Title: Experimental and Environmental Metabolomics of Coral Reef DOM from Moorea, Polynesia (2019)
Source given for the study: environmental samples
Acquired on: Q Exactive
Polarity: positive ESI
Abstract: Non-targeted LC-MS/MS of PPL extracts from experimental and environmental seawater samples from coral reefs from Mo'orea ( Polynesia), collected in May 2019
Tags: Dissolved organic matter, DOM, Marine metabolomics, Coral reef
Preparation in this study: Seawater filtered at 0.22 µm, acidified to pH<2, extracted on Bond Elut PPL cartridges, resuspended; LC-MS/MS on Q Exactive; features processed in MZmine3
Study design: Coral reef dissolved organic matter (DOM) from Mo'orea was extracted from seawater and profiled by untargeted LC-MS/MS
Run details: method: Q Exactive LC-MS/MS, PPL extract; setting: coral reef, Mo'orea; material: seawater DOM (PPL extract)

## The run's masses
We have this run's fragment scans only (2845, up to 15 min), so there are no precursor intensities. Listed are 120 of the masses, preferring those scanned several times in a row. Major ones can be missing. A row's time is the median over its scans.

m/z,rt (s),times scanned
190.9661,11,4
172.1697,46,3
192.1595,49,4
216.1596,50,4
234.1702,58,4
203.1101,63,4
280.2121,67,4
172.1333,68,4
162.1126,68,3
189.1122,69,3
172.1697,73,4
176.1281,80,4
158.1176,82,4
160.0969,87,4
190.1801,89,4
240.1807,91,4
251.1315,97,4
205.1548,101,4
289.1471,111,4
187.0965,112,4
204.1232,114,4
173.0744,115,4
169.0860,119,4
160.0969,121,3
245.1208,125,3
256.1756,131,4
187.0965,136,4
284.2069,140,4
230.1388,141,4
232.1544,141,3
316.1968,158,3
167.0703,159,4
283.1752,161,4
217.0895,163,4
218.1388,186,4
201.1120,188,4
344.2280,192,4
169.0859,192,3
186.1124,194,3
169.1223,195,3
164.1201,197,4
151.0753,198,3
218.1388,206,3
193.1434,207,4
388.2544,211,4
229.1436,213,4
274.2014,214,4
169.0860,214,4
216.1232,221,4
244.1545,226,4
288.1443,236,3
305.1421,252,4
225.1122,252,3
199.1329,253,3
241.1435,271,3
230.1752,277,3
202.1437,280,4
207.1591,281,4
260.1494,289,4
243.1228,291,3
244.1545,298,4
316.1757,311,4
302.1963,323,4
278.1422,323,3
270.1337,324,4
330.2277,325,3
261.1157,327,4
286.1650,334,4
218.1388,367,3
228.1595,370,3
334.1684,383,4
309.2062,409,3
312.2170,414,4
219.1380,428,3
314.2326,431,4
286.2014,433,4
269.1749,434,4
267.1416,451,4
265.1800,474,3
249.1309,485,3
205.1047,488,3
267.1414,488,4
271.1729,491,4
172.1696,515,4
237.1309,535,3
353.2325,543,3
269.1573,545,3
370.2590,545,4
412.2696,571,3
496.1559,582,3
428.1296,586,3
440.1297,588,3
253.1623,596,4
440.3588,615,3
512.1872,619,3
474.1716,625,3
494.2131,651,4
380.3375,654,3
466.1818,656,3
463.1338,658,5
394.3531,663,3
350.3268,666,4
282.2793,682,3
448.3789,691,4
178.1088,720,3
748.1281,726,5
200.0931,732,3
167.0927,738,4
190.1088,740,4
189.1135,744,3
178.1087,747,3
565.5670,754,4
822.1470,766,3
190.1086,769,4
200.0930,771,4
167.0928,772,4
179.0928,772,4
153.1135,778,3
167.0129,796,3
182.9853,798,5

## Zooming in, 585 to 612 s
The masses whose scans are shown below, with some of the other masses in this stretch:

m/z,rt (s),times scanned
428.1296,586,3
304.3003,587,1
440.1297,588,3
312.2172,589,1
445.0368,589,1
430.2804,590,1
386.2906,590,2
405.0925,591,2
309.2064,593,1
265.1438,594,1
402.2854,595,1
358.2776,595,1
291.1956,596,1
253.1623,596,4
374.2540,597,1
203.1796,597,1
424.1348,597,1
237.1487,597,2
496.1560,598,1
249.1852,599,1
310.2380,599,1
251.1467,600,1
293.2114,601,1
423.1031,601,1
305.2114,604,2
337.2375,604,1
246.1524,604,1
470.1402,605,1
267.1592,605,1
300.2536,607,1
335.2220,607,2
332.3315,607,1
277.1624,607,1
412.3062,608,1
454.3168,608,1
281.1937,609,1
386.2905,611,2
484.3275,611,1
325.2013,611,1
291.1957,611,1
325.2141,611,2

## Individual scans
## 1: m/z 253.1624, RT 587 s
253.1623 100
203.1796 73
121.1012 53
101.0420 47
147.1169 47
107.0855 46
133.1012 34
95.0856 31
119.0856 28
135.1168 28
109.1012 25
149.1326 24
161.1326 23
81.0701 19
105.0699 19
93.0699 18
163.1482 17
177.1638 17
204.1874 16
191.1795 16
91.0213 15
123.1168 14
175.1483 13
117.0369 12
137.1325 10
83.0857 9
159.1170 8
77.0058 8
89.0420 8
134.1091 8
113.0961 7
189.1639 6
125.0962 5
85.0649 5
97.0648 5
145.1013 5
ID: Ion formula probably C15H25OS+.
Peak assignments:
- 253.1623 C15H25OS+ (precursor)
- 204.1874 C15H24+•
- 203.1796 C15H23+
- 191.1795 C14H23+
- 189.1639 C14H21+
- 177.1638 C13H21+
- 175.1483 C13H19+
- 163.1482 C12H19+
- 161.1326 C12H17+
- 159.1170 C12H15+
- 149.1326 C11H17+
- 147.1169 C11H15+
- 137.1325 C10H17+
- 135.1168 C10H15+
- 134.1091 C10H14+•
- 125.0962 C8H13O+
- 123.1168 C9H15+
- 119.0856 C9H11+
- 117.0369 C5H9OS+
- 113.0961 C7H13O+
- 109.1012 C8H13+
- 107.0855 C8H11+
- 105.0699 C8H9+
- 101.0420 C5H9S+
- 97.0648 C6H9O+
- 95.0856 C7H11+
- 93.0699 C7H9+
- 91.0213 C3H7OS+
- 89.0420 C4H9S+
- 85.0649 C5H9O+
- 83.0857 C6H11+
- 81.0701 C6H9+
- 77.0058 C2H5OS+

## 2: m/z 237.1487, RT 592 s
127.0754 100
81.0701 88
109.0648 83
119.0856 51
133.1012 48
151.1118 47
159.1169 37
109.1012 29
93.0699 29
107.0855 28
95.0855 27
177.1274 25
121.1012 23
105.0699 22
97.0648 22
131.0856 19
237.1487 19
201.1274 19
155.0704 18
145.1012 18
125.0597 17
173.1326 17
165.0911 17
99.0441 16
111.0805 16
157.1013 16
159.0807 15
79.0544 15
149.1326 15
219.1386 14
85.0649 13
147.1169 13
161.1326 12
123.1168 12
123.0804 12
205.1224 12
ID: The ion is C14H21O3+.
Peak assignments:
- 237.1487 C14H21O3+ (precursor)
- 219.1386 C14H19O2+
- 205.1224 C13H17O2+
- 201.1274 C14H17O+
- 177.1274 C12H17O+
- 173.1326 C13H17+
- 165.0911 C10H13O2+
- 161.1326 C12H17+
- 159.1169 C12H15+
- 159.0807 C11H11O+
- 157.1013 C12H13+
- 155.0704 C8H11O3+
- 151.1118 C10H15O+
- 149.1326 C11H17+
- 147.1169 C11H15+
- 131.0856 C10H11+
- 127.0754 C7H11O2+
- 125.0597 C7H9O2+
- 123.1168 C9H15+
- 119.0856 C9H11+
- 111.0805 C7H11O+
- 109.1012 C8H13+
- 109.0648 C7H9O+
- 107.0855 C8H11+
- 105.0699 C8H9+
- 99.0441 C5H7O2+
- 97.0648 C6H9O+
- 95.0855 C7H11+
- 93.0699 C7H9+
- 85.0649 C5H9O+
- 81.0701 C6H9+
- 79.0544 C6H7+

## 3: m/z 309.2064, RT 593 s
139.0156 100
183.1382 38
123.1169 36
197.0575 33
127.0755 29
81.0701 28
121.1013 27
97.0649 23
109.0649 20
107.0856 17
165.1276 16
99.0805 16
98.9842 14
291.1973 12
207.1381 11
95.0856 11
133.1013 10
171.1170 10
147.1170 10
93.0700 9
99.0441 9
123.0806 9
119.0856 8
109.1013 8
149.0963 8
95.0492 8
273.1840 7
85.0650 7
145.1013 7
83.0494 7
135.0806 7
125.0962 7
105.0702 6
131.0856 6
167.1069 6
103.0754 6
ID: Ion formula probably C18H29O4+.
Peak assignments:
- 207.1381 C13H19O2+
- 183.1382 C11H19O2+
- 167.1069 C10H15O2+
- 165.1276 C11H17O+
- 147.1170 C11H15+
- 131.0856 C10H11+
- 127.0755 C7H11O2+
- 125.0962 C8H13O+
- 123.1169 C9H15+
- 119.0856 C9H11+
- 109.1013 C8H13+
- 109.0649 C7H9O+
- 107.0856 C8H11+
- 105.0702 C8H9+
- 103.0754 C5H11O2+
- 99.0805 C6H11O+
- 99.0441 C5H7O2+
- 97.0649 C6H9O+
- 95.0856 C7H11+
- 95.0492 C6H7O+
- 93.0700 C7H9+
- 85.0650 C5H9O+
- 83.0494 C5H7O+
- 81.0701 C6H9+

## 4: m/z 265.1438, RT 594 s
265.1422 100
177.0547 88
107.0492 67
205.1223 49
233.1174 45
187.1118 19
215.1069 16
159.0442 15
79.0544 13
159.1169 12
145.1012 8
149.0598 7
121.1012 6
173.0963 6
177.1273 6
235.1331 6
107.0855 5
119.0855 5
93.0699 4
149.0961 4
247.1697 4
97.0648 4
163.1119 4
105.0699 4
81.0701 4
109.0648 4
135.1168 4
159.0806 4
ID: The ion is C15H21O4+.
Peak assignments:
- 265.1422 C15H21O4+ (precursor)
- 235.1331 C14H19O3+
- 233.1174 C14H17O3+
- 215.1069 C14H15O2+
- 205.1223 C13H17O2+
- 187.1118 C13H15O+
- 177.1273 C12H17O+
- 177.0547 C10H9O3+
- 173.0963 C12H13O+
- 163.1119 C11H15O+
- 159.1169 C12H15+
- 159.0806 C11H11O+
- 149.0598 C9H9O2+
- 135.1168 C10H15+
- 119.0855 C9H11+
- 109.0648 C7H9O+
- 107.0855 C8H11+
- 107.0492 C7H7O+
- 105.0699 C8H9+
- 97.0648 C6H9O+
- 93.0699 C7H9+
- 81.0701 C6H9+
- 79.0544 C6H7+

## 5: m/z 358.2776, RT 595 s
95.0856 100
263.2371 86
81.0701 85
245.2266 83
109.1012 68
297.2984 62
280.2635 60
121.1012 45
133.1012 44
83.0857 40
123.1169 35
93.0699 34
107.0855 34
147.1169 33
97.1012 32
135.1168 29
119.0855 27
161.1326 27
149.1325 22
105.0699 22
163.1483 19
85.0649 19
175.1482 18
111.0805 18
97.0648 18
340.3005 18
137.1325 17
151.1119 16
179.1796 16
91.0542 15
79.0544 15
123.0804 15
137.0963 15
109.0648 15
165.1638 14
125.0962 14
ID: Tentative formulas, best first: C20H40NO2S+ 0.81. The first would be C20H39NO2S as [M+H]+. Under C20H40NO2S+: fragments: 280.2635 C18H34NO+, 263.2371 C18H31O+, 245.2266 C18H29+, 179.1796 C13H23+, 175.1482 C13H19+, 165.1638 C12H21+, 163.1483 C12H19+, 161.1326 C12H17+, 151.1119 C10H15O+, 149.1325 C11H17+, 147.1169 C11H15+, 137.1325 C10H17+, 137.0963 C9H13O+, 135.1168 C10H15+, 125.0962 C8H13O+, 123.1169 C9H15+, 119.0855 C9H11+, 111.0805 C7H11O+, 109.1012 C8H13+, 109.0648 C7H9O+, 107.0855 C8H11+, 105.0699 C8H9+, 97.1012 C7H13+, 97.0648 C6H9O+, 95.0856 C7H11+, 93.0699 C7H9+, 91.0542 C7H7+, 85.0649 C5H9O+, 83.0857 C6H11+, 81.0701 C6H9+, 79.0544 C6H7+.

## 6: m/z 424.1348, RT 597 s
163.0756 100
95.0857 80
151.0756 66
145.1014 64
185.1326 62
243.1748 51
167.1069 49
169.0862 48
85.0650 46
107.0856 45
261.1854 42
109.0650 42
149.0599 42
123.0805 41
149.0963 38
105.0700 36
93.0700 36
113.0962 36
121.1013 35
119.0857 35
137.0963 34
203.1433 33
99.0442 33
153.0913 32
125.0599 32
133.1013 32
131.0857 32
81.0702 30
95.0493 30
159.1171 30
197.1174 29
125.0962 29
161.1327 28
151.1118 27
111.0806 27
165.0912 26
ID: Small ions: 169.0862 C9H13O3+, 167.1069 C10H15O2+, 165.0912 C10H13O2+, 161.1327 C12H17+, 159.1171 C12H15+, 153.0913 C9H13O2+, 151.1118 C10H15O+, 151.0756 C9H11O2+, 137.0963 C9H13O+, 131.0857 C10H11+, 125.0962 C8H13O+, 125.0599 C7H9O2+, 119.0857 C9H11+, 113.0962 C7H13O+, 111.0806 C7H11O+, 109.0650 C7H9O+, 107.0856 C8H11+, 105.0700 C8H9+, 99.0442 C5H7O2+, 95.0857 C7H11+, 95.0493 C6H7O+, 93.0700 C7H9+, 85.0650 C5H9O+, 81.0702 C6H9+. Tentative formulas, best first: C14H28NNaO10P+ 0.19.

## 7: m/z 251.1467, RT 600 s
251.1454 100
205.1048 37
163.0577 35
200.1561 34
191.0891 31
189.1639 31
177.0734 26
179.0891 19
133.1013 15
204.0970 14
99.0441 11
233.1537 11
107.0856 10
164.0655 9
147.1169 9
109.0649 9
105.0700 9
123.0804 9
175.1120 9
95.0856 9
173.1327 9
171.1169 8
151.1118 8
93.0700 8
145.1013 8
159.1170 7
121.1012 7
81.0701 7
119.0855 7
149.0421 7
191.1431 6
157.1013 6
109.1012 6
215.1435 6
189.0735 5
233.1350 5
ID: Ion formula probably C15H23OS+.
Peak assignments:
- 251.1454 C15H23OS+ (precursor)
- 215.1435 C15H19O+
- 205.1048 C13H17S+
- 204.0970 C13H16S+•
- 200.1561 C15H20+•
- 191.1431 C13H19O+
- 191.0891 C12H15S+
- 189.1639 C14H21+
- 189.0735 C12H13S+
- 179.0891 C11H15S+
- 177.0734 C11H13S+
- 175.1120 C12H15O+
- 173.1327 C13H17+
- 171.1169 C13H15+
- 164.0655 C10H12S+•
- 163.0577 C10H11S+
- 159.1170 C12H15+
- 157.1013 C12H13+
- 151.1118 C10H15O+
- 149.0421 C9H9S+
- 147.1169 C11H15+
- 119.0855 C9H11+
- 109.1012 C8H13+
- 109.0649 C7H9O+
- 107.0856 C8H11+
- 105.0700 C8H9+
- 95.0856 C7H11+
- 93.0700 C7H9+
- 81.0701 C6H9+

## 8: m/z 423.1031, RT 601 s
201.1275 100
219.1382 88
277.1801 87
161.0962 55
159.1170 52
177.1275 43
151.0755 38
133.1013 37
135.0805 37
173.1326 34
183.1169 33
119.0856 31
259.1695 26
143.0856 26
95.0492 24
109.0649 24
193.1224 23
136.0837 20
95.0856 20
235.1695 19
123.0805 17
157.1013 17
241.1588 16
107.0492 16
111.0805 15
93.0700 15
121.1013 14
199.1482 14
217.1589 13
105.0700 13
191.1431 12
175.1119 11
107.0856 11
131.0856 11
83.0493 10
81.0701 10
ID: Small ions: 173.1326 C13H17+, 159.1170 C12H15+, 157.1013 C12H13+, 151.0755 C9H11O2+, 143.0856 C11H11+, 131.0856 C10H11+, 119.0856 C9H11+, 111.0805 C7H11O+, 109.0649 C7H9O+, 107.0856 C8H11+, 107.0492 C7H7O+, 105.0700 C8H9+, 95.0856 C7H11+, 95.0492 C6H7O+, 93.0700 C7H9+, 83.0493 C5H7O+, 81.0701 C6H9+.

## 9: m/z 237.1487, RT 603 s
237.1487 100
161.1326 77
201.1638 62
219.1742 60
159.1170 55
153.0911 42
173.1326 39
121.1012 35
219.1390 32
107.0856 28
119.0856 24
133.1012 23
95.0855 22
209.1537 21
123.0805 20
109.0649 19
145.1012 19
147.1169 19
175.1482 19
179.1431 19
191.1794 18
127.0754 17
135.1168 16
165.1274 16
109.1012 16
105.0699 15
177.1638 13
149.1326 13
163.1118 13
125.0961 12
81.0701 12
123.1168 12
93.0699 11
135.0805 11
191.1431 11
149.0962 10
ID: The ion is C14H21O3+.
Peak assignments:
- 237.1487 C14H21O3+ (precursor)
- 219.1390 C14H19O2+
- 209.1537 C13H21O2+
- 191.1431 C13H19O+
- 179.1431 C12H19O+
- 175.1482 C13H19+
- 173.1326 C13H17+
- 165.1274 C11H17O+
- 163.1118 C11H15O+
- 161.1326 C12H17+
- 159.1170 C12H15+
- 153.0911 C9H13O2+
- 149.1326 C11H17+
- 147.1169 C11H15+
- 135.1168 C10H15+
- 127.0754 C7H11O2+
- 125.0961 C8H13O+
- 123.1168 C9H15+
- 119.0856 C9H11+
- 109.1012 C8H13+
- 109.0649 C7H9O+
- 107.0856 C8H11+
- 105.0699 C8H9+
- 95.0855 C7H11+
- 93.0699 C7H9+
- 81.0701 C6H9+

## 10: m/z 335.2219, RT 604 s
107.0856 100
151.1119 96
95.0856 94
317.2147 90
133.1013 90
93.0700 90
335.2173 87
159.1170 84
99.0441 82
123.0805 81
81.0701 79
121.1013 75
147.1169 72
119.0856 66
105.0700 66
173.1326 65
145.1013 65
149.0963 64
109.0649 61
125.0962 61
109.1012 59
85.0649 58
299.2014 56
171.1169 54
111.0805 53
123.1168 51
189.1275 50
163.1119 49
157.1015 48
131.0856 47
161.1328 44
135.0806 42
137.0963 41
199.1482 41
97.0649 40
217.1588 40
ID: The ion is C20H31O4+.
Peak assignments:
- 299.2014 C20H27O2+
- 217.1588 C15H21O+
- 199.1482 C15H19+
- 189.1275 C13H17O+
- 173.1326 C13H17+
- 171.1169 C13H15+
- 163.1119 C11H15O+
- 161.1328 C12H17+
- 159.1170 C12H15+
- 157.1015 C12H13+
- 151.1119 C10H15O+
- 147.1169 C11H15+
- 137.0963 C9H13O+
- 131.0856 C10H11+
- 125.0962 C8H13O+
- 123.1168 C9H15+
- 119.0856 C9H11+
- 111.0805 C7H11O+
- 109.1012 C8H13+
- 109.0649 C7H9O+
- 107.0856 C8H11+
- 105.0700 C8H9+
- 99.0441 C5H7O2+
- 97.0649 C6H9O+
- 95.0856 C7H11+
- 93.0700 C7H9+
- 85.0649 C5H9O+
- 81.0701 C6H9+

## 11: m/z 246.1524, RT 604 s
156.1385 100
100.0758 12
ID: Tentative formulas, best first: C12H24NO2S+ 0.83. The first would be C12H23NO2S as [M+H]+. Under C12H24NO2S+: fragment formulas: 156.1385 C9H18NO+, 100.0758 C5H10NO+.

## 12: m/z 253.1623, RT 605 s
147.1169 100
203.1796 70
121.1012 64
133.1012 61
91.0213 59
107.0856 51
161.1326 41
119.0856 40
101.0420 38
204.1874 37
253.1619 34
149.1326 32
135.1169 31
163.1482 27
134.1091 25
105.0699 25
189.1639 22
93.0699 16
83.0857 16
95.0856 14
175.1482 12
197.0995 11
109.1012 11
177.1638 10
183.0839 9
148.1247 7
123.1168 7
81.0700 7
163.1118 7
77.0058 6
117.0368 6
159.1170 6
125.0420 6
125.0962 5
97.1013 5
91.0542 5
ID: Ion formula probably C15H25OS+.
Peak assignments:
- 253.1619 C15H25OS+ (precursor)
- 204.1874 C15H24+•
- 203.1796 C15H23+
- 197.0995 C11H17OS+
- 189.1639 C14H21+
- 183.0839 C10H15OS+
- 177.1638 C13H21+
- 175.1482 C13H19+
- 163.1482 C12H19+
- 163.1118 C11H15O+
- 161.1326 C12H17+
- 159.1170 C12H15+
- 149.1326 C11H17+
- 147.1169 C11H15+
- 135.1169 C10H15+
- 134.1091 C10H14+•
- 125.0962 C8H13O+
- 125.0420 C7H9S+
- 123.1168 C9H15+
- 119.0856 C9H11+
- 117.0368 C5H9OS+
- 109.1012 C8H13+
- 107.0856 C8H11+
- 105.0699 C8H9+
- 101.0420 C5H9S+
- 97.1013 C7H13+
- 95.0856 C7H11+
- 93.0699 C7H9+
- 91.0542 C7H7+
- 91.0213 C3H7OS+
- 83.0857 C6H11+
- 81.0700 C6H9+
- 77.0058 C2H5OS+

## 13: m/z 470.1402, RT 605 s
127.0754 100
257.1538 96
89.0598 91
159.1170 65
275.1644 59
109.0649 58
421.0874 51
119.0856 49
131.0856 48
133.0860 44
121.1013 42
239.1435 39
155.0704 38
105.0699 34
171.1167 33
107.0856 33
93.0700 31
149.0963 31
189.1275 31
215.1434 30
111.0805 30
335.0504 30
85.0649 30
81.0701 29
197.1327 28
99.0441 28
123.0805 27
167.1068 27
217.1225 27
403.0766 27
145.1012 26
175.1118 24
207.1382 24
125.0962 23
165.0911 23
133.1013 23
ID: Small ions: 171.1167 C13H15+, 167.1068 C10H15O2+, 165.0911 C10H13O2+, 159.1170 C12H15+, 155.0704 C8H11O3+, 131.0856 C10H11+, 127.0754 C7H11O2+, 125.0962 C8H13O+, 119.0856 C9H11+, 111.0805 C7H11O+, 109.0649 C7H9O+, 107.0856 C8H11+, 105.0699 C8H9+, 99.0441 C5H7O2+, 93.0700 C7H9+, 89.0598 C4H9O2+, 85.0649 C5H9O+, 81.0701 C6H9+. Often a marker: 89.0598 (polyethylene glycol unit); isomers are possible. Tentative formulas, best first: C19H24N3O11+ 0.20.

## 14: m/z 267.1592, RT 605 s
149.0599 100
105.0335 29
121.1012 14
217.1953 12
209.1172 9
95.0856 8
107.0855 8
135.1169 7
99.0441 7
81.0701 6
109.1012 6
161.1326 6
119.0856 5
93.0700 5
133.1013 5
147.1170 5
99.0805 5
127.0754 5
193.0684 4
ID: The ion is C15H23O4+. Likely class: Benzene and substituted derivatives.
Peak assignments:
- 209.1172 C12H17O3+
- 161.1326 C12H17+
- 149.0599 C9H9O2+
- 147.1170 C11H15+
- 135.1169 C10H15+
- 127.0754 C7H11O2+
- 119.0856 C9H11+
- 109.1012 C8H13+
- 107.0855 C8H11+
- 105.0335 C7H5O+
- 99.0805 C6H11O+
- 99.0441 C5H7O2+
- 95.0856 C7H11+
- 93.0700 C7H9+
- 81.0701 C6H9+

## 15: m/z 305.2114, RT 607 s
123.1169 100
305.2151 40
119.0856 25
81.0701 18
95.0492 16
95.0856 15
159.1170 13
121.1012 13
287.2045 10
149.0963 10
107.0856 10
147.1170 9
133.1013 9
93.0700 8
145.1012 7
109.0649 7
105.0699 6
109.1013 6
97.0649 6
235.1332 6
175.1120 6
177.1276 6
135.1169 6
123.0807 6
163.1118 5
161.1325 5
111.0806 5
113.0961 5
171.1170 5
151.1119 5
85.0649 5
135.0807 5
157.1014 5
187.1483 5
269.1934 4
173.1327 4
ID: The ion is C19H29O3+.
Peak assignments:
- 235.1332 C14H19O3+
- 187.1483 C14H19+
- 177.1276 C12H17O+
- 175.1120 C12H15O+
- 173.1327 C13H17+
- 171.1170 C13H15+
- 163.1118 C11H15O+
- 161.1325 C12H17+
- 159.1170 C12H15+
- 157.1014 C12H13+
- 151.1119 C10H15O+
- 147.1170 C11H15+
- 135.1169 C10H15+
- 123.1169 C9H15+
- 119.0856 C9H11+
- 113.0961 C7H13O+
- 111.0806 C7H11O+
- 109.1013 C8H13+
- 109.0649 C7H9O+
- 107.0856 C8H11+
- 105.0699 C8H9+
- 97.0649 C6H9O+
- 95.0856 C7H11+
- 95.0492 C6H7O+
- 93.0700 C7H9+
- 85.0649 C5H9O+
- 81.0701 C6H9+

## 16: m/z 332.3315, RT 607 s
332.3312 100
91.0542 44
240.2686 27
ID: Benzyl-dimethyl-tetradecylammonium, CCCCCCCCCCCCCC[N+](C)(C)Cc1ccccc1 or a close isomer (C23H42N, [M]+). Likely class: Benzene and substituted derivatives.
Peak assignments:
- 332.3312 C23H42N+ (precursor)
- 240.2686 C16H34N+
- 91.0542 C7H7+

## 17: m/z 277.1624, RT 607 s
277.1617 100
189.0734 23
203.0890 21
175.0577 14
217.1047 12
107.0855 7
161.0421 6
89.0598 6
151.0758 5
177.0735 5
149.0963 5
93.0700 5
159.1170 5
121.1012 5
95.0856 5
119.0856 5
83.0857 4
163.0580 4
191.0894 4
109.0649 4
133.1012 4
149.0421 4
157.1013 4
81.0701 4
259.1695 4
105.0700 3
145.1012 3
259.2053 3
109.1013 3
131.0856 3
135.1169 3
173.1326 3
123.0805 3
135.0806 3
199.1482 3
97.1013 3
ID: Ion formula probably C17H25OS+. A better scan would help confirm this.
Peak assignments:
- 277.1617 C17H25OS+ (precursor)
- 217.1047 C14H17S+
- 203.0890 C13H15S+
- 199.1482 C15H19+
- 191.0894 C12H15S+
- 189.0734 C12H13S+
- 177.0735 C11H13S+
- 175.0577 C11H11S+
- 173.1326 C13H17+
- 163.0580 C10H11S+
- 161.0421 C10H9S+
- 159.1170 C12H15+
- 157.1013 C12H13+
- 149.0421 C9H9S+
- 135.1169 C10H15+
- 131.0856 C10H11+
- 119.0856 C9H11+
- 109.1013 C8H13+
- 109.0649 C7H9O+
- 107.0855 C8H11+
- 105.0700 C8H9+
- 97.1013 C7H13+
- 95.0856 C7H11+
- 93.0700 C7H9+
- 83.0857 C6H11+
- 81.0701 C6H9+

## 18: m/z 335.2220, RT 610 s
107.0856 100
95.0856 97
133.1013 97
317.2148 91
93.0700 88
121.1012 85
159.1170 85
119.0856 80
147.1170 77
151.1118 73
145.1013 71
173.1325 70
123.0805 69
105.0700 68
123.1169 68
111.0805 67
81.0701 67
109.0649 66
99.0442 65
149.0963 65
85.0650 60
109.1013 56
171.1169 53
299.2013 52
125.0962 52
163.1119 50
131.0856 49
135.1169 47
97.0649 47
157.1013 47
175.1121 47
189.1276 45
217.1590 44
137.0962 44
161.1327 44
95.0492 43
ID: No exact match. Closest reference: 7-ethenyl-1,4a,7-trimethyl-6-oxo-2,3,4,8,8a,9,10,10a-octahydrophenanthrene-1-carboxylic acid, C=CC1(C)CC2CCC3C(C)(C(=O)O)CCCC3(C)C2=CC1=O ([M+H]+ 317.2111), shifted by +18.0106 (+H2O). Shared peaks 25, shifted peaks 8. That gives C20H31O4+. The scaffold is a hypothesis.
Peak assignments:
- 217.1590 C15H21O+
- 189.1276 C13H17O+
- 175.1121 C12H15O+
- 173.1325 C13H17+
- 171.1169 C13H15+
- 163.1119 C11H15O+
- 161.1327 C12H17+
- 159.1170 C12H15+
- 157.1013 C12H13+
- 151.1118 C10H15O+
- 147.1170 C11H15+
- 137.0962 C9H13O+
- 135.1169 C10H15+
- 131.0856 C10H11+
- 125.0962 C8H13O+
- 123.1169 C9H15+
- 119.0856 C9H11+
- 111.0805 C7H11O+
- 109.1013 C8H13+
- 109.0649 C7H9O+
- 107.0856 C8H11+
- 105.0700 C8H9+
- 97.0649 C6H9O+
- 95.0856 C7H11+
- 93.0700 C7H9+
- 85.0650 C5H9O+
- 81.0701 C6H9+

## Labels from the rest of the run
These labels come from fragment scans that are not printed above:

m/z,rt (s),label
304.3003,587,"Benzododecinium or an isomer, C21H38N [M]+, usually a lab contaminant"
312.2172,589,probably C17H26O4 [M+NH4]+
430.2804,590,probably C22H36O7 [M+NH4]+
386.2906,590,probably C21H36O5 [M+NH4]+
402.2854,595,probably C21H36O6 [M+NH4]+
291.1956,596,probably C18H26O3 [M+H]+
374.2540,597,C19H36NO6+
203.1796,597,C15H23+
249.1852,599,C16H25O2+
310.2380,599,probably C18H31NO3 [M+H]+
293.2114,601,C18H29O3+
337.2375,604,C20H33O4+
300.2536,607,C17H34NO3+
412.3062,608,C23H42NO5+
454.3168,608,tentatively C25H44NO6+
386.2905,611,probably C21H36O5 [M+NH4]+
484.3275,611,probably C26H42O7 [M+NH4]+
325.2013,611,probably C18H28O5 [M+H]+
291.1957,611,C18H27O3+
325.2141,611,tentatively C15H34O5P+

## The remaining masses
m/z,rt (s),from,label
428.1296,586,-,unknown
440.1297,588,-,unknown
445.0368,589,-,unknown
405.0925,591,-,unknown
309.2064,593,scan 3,tentatively C18H29O4+
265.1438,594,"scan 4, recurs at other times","C15H21O4+ (perhaps background, or a peak's tail)"
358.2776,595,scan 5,unknown
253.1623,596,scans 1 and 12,tentatively C15H25OS+
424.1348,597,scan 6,unknown
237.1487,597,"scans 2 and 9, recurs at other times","C14H21O3+ (perhaps background, or a peak's tail)"
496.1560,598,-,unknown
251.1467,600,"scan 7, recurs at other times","tentatively C15H23OS+ (perhaps background, or a peak's tail)"
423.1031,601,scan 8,unknown
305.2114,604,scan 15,C19H29O3+
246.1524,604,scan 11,unknown
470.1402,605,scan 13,unknown
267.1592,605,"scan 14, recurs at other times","C15H23O4+ (perhaps background, or a peak's tail)"
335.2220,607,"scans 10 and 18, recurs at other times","C20H31O4+ (perhaps background, or a peak's tail)"
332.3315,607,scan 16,"Benzyl-dimethyl-tetradecylammonium or an isomer, C23H42N [M]+, usually a lab contaminant"
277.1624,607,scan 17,tentatively C17H25OS+
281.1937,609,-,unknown